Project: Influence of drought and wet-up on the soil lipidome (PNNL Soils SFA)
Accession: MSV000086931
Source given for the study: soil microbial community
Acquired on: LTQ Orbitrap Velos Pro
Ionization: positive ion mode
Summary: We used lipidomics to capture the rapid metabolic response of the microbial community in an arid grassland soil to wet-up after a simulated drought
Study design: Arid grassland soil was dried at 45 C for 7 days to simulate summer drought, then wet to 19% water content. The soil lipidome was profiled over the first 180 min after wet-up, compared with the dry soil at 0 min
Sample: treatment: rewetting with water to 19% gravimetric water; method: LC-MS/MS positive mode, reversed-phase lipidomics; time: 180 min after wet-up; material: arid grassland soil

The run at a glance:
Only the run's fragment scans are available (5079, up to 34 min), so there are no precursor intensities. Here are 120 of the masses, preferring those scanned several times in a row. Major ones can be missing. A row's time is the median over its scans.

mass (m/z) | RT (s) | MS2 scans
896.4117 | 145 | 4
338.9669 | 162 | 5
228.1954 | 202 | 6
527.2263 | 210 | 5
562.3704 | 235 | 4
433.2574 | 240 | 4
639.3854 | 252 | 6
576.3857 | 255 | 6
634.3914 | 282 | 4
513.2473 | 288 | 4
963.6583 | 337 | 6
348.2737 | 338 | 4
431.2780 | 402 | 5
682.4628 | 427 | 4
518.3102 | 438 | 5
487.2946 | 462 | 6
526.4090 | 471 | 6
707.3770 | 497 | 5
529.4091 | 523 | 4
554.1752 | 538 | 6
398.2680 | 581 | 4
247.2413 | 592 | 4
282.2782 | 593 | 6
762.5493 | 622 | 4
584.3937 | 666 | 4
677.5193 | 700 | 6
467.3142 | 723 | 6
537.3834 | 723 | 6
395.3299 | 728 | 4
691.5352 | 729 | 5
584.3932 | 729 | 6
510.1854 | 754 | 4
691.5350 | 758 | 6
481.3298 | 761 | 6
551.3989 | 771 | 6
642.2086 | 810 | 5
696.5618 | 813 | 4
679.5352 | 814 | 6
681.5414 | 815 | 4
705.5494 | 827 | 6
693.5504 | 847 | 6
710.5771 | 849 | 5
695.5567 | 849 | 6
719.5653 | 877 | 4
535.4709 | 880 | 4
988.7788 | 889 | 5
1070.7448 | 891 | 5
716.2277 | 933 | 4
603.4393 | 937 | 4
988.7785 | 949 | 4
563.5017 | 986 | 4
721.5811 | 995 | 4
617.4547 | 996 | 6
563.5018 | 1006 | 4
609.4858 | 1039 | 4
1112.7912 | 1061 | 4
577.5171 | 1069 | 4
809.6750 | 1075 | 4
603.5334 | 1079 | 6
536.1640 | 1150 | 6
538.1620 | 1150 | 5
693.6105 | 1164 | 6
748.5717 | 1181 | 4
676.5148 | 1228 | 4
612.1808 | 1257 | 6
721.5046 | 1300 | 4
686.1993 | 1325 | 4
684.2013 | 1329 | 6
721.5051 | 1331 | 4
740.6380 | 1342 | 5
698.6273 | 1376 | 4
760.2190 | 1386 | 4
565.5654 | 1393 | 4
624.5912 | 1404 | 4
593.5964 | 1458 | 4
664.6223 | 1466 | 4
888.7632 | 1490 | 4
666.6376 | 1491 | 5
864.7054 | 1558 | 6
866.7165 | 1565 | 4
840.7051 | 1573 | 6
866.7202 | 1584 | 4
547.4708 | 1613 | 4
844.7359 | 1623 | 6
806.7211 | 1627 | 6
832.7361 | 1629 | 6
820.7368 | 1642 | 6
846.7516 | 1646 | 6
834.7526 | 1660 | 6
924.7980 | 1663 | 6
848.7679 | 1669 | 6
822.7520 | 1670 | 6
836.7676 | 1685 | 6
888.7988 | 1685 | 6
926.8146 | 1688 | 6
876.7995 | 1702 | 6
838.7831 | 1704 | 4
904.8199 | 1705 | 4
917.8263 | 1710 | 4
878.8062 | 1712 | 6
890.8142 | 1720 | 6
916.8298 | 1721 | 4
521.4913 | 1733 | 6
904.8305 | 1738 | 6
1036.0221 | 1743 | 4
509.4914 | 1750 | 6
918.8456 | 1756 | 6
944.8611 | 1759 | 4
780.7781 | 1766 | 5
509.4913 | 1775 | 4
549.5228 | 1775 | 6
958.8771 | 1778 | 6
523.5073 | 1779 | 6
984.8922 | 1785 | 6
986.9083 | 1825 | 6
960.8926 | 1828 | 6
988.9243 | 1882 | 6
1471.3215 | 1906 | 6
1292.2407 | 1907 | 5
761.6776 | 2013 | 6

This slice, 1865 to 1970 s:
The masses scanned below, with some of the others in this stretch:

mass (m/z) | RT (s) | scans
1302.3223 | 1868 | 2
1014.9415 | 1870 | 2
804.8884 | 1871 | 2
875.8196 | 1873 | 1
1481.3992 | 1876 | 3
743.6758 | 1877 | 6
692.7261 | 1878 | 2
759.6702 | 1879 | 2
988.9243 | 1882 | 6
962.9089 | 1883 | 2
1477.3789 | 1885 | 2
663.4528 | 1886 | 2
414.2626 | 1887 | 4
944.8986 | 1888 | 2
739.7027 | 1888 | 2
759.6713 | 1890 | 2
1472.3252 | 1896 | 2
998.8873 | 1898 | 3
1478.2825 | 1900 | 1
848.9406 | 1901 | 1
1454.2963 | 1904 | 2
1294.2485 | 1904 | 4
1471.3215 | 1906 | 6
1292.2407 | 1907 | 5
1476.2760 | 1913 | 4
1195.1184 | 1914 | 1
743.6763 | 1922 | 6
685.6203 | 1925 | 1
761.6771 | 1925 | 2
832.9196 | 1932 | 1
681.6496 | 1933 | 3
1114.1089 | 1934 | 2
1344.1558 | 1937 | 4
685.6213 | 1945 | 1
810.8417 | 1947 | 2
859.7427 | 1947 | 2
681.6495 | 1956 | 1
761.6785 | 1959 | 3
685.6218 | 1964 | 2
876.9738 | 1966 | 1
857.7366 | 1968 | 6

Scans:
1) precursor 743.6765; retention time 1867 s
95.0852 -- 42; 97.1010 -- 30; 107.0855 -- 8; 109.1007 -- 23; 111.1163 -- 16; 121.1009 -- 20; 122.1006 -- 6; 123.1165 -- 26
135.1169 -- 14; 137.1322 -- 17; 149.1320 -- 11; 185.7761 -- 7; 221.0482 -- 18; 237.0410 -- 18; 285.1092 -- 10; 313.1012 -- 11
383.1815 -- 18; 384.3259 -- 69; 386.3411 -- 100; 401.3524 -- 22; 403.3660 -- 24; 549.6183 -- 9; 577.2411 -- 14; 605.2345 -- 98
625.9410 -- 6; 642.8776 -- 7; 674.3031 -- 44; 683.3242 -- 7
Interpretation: Best ion formula, uncertain: C49H88N2NaO+. A better scan would help confirm this. Estimated probability 0.88.
Assigned peaks:
  95.0852 C7H11+
  97.1010 C7H13+
  107.0855 C8H11+
  109.1007 C8H13+
  111.1163 C8H15+
  121.1009 C9H13+
  123.1165 C9H15+
  135.1169 C10H15+
  137.1322 C10H17+
  149.1320 C11H17+
  384.3259 C26H42NO+
  386.3411 C26H44NO+
  401.3524 C26H45N2O+

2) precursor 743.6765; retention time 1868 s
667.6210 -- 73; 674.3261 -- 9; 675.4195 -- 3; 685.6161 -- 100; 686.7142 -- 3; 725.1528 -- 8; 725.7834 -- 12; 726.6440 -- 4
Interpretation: Composition C49H88N2NaO+; not identified further. A better scan would help confirm this.

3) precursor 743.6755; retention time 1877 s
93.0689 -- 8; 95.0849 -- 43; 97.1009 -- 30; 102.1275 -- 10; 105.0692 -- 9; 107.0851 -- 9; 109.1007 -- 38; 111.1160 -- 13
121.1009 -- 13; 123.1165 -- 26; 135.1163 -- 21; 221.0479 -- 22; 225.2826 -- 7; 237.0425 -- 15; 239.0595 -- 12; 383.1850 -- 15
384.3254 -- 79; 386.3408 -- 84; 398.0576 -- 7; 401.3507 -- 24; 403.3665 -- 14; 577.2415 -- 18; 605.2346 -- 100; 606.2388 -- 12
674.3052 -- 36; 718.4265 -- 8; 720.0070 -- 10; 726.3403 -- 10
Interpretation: Fragments with one fitting formula: 135.1163 C10H15+, 123.1165 C9H15+, 121.1009 C9H13+, 111.1160 C8H15+, 109.1007 C8H13+, 107.0851 C8H11+, 105.0692 C8H9+, 102.1275 C6H16N+, 97.1009 C7H13+, 95.0849 C7H11+.

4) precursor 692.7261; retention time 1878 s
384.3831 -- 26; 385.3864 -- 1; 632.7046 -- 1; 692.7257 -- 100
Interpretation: Best ion formula, uncertain: C46H94NO2+. Estimated probability 0.89.
Possible structures (probability):
  tetracosyl docos-13-enoate, CCCCCCCCC=CCCCCCCCCCCCC(=O)OCCCCCCCCCCCCCCCCCCCCCCCC as [M+NH4]+: 0.06
  2-[di(docosyl)amino]acetic acid, CCCCCCCCCCCCCCCCCCCCCCN(CCCCCCCCCCCCCCCCCCCCCC)CC(=O)O as [M+H]+: 0.04
  other: 0.90
Assigned peaks:
  384.3831 C24H50NO2+
  692.7257 C46H94NO2+ (precursor)

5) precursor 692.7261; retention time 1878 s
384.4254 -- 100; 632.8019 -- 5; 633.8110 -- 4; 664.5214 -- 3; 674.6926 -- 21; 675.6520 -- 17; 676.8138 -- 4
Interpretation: Reads as inorganic or metal-containing ion. Estimated probability 0.65.

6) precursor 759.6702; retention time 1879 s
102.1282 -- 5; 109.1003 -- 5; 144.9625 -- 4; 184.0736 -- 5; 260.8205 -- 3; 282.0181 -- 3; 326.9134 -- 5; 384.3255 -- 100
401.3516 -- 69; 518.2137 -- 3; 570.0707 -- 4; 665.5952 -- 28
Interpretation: Tentative formulas, best first: C46H87N4O4+ 0.12.

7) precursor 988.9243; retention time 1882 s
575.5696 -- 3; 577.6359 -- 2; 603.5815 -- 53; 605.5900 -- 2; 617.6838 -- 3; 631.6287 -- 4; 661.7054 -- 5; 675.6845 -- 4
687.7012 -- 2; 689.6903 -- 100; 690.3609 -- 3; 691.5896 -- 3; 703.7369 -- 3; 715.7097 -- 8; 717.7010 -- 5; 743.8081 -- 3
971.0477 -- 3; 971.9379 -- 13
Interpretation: Composition C63H122NO6+; not identified further. A better scan would help confirm this.

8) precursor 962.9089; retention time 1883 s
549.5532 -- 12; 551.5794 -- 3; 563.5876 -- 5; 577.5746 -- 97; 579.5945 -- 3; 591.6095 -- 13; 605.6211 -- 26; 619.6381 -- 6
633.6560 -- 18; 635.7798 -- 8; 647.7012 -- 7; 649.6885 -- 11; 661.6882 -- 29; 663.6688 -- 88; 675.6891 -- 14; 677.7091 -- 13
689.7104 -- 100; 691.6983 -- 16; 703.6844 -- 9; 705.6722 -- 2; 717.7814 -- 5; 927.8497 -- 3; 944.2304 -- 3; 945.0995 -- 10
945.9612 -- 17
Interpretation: Best ion formula, uncertain: C61H120NO6+.

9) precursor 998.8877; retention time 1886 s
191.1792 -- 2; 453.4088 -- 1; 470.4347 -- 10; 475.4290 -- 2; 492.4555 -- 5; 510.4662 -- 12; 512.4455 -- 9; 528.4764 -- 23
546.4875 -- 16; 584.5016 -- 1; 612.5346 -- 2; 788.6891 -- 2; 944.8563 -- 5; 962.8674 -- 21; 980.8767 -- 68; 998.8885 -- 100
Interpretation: Neutral losses: H2O to 980.8767, 2 H2O to 962.8674.

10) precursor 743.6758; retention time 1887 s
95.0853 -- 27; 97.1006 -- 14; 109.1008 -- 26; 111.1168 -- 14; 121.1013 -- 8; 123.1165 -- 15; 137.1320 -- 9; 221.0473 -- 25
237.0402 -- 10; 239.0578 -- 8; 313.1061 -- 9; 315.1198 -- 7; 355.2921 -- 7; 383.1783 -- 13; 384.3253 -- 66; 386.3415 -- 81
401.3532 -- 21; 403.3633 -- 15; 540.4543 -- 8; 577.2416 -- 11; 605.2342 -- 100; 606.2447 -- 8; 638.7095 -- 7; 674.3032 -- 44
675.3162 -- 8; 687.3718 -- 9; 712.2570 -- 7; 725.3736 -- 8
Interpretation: Fragments with one fitting formula: 137.1320 C10H17+, 123.1165 C9H15+, 121.1013 C9H13+, 111.1168 C8H15+, 109.1008 C8H13+, 97.1006 C7H13+, 95.0853 C7H11+.

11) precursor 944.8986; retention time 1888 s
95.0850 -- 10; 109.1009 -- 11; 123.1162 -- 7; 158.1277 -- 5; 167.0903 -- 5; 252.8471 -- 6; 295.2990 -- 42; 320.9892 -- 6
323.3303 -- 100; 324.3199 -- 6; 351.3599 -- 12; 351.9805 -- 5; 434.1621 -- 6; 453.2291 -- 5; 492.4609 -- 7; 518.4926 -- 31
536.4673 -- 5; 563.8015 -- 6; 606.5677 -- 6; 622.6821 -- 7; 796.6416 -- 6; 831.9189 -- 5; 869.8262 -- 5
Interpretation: Best ion formula, uncertain: C61H118NO5+. Estimated probability 0.72.
Assigned peaks:
  95.0850 C7H11+
  109.1009 C8H13+
  123.1162 C9H15+
  167.0903 C6H15O5+
  295.2990 C20H39O+
  323.3303 C22H43O+
  351.3599 C24H47O+
  518.4926 C34H64NO2+
  536.4673 C33H62NO4+
  622.6821 C42H88NO+

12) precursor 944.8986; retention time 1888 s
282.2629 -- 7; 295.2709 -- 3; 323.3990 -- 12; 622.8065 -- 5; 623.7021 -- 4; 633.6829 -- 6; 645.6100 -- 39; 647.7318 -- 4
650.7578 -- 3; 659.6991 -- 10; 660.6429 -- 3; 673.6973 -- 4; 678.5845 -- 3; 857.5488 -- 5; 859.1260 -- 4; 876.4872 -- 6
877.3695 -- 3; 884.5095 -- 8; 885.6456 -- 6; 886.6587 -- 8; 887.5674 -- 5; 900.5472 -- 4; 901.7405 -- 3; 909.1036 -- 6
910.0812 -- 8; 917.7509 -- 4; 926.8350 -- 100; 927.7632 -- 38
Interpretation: Best ion formula, uncertain: C61H118NO5+. A better scan would help confirm this.

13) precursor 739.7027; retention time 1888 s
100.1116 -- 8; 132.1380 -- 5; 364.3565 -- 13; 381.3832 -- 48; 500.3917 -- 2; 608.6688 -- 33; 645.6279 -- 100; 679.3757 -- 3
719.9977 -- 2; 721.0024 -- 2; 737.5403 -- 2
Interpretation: Fragments with one fitting formula: 100.1116 C6H14N+. Tentative formulas, best first: C49H91N2O2+ 0.49.

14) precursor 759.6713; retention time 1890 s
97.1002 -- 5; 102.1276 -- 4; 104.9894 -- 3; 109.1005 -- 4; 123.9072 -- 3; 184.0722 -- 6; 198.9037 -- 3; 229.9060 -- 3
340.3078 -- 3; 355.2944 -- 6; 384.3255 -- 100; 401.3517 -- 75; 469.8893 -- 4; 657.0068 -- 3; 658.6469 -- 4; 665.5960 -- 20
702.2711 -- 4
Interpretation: Tentative formulas, best first: C44H92N2O5P+ 0.24.

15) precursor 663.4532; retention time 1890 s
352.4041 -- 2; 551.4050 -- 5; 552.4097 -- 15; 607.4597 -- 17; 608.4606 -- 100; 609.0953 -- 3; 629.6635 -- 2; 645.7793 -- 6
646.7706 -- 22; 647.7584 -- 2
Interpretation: Composition C42H64O4P+; not identified further. A better scan would help confirm this. Much of the strong signal is not assigned to this ion.

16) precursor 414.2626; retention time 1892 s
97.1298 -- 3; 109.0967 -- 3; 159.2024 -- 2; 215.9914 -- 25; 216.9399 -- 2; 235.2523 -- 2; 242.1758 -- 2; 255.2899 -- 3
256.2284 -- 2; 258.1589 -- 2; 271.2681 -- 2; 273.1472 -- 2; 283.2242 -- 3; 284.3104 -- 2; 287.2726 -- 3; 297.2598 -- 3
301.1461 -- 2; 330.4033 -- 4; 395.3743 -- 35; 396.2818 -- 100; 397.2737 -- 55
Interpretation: Best ion formula, uncertain: C25H36NO4+. A better scan would help confirm this. Much of the strong signal is not assigned to this ion.

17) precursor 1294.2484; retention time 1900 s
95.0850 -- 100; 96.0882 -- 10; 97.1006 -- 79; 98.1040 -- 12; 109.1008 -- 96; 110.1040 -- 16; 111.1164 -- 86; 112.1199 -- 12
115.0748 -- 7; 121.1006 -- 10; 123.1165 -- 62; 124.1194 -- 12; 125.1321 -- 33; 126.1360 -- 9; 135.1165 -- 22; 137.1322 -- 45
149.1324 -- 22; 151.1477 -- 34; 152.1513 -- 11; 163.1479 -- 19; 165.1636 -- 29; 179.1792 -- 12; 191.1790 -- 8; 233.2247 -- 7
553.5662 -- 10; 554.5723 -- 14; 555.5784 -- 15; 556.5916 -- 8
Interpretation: Fragments with one fitting formula: 165.1636 C12H21+, 163.1479 C12H19+, 151.1477 C11H19+, 149.1324 C11H17+, 137.1322 C10H17+, 135.1165 C10H15+, 125.1321 C9H17+, 123.1165 C9H15+, 121.1006 C9H13+, 115.0748 C6H11O2+, 111.1164 C8H15+, 109.1008 C8H13+, 97.1006 C7H13+, 95.0850 C7H11+.

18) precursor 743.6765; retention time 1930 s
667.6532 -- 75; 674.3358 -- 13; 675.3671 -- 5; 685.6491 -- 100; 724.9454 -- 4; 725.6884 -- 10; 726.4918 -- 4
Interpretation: Best ion formula, uncertain: C49H88N2NaO+. A better scan would help confirm this. Estimated probability 0.79.

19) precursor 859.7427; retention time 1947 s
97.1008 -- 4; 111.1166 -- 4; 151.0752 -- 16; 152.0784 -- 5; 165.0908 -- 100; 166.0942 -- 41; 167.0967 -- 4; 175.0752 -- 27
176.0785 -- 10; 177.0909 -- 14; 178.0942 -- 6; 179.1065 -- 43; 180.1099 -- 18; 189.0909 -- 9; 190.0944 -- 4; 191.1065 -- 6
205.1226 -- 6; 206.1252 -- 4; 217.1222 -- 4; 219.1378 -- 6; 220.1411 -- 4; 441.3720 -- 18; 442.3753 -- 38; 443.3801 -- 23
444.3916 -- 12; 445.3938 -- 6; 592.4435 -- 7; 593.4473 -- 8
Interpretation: Fragments with one fitting formula: 165.0908 C10H13O2+, 151.0752 C9H11O2+.

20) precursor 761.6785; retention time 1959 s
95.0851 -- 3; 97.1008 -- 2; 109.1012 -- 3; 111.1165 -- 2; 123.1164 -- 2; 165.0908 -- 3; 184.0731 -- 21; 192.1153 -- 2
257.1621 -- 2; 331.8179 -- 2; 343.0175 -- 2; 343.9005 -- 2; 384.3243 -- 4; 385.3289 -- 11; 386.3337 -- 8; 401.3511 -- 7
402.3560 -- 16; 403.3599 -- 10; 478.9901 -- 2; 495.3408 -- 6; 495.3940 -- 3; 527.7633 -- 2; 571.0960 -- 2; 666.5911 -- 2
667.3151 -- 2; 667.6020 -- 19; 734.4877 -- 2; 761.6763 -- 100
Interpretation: Fragments with one fitting formula: 123.1164 C9H15+, 111.1165 C8H15+, 109.1012 C8H13+, 97.1008 C7H13+, 95.0851 C7H11+.

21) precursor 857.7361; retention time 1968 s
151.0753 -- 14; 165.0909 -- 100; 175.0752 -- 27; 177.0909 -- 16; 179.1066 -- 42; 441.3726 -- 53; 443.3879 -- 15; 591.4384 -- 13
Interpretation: Fragments with one fitting formula: 165.0909 C10H13O2+, 151.0753 C9H11O2+.

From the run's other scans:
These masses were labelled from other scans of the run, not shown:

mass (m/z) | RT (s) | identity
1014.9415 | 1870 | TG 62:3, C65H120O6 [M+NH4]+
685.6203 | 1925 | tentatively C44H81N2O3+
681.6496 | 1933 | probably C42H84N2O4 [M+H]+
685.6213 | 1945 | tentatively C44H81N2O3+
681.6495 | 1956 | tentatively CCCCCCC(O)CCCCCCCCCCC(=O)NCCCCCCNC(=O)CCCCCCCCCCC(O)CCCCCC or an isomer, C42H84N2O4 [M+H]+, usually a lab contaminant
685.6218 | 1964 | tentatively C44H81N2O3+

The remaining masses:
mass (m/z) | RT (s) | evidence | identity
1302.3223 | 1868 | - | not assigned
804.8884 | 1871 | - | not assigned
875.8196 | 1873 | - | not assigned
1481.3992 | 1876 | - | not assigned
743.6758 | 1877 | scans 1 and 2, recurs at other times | tentatively C49H88N2NaO+ (perhaps background, or a peak's tail)
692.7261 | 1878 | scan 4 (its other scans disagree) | tentatively C46H94NO2+
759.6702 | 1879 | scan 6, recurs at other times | not assigned (perhaps background, or a peak's tail)
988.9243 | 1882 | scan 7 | probably C63H122NO6+
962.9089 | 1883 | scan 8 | tentatively C61H120NO6+
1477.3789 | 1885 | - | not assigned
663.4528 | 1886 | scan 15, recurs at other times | probably C42H64O4P+ (the spectrum may be mixed) (perhaps background, or a peak's tail)
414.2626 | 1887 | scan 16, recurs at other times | tentatively C25H36NO4+ (the spectrum may be mixed) (perhaps background, or a peak's tail)
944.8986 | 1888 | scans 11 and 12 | tentatively C61H118NO5+
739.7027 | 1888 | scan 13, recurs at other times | not assigned (perhaps background, or a peak's tail)
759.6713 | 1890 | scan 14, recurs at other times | not assigned (perhaps background, or a peak's tail)
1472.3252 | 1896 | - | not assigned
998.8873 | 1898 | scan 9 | not assigned
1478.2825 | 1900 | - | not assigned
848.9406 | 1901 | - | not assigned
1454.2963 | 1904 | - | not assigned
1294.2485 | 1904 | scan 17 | not assigned
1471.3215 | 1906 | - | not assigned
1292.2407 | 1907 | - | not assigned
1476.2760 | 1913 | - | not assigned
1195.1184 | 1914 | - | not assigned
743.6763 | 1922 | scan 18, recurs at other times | tentatively C49H88N2NaO+ (perhaps background, or a peak's tail)
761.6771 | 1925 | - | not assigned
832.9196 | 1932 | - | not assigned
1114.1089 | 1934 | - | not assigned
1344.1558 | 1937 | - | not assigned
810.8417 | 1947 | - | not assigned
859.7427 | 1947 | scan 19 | not assigned
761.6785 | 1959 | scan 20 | not assigned
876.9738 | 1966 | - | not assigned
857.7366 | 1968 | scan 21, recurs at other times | not assigned (perhaps background, or a peak's tail)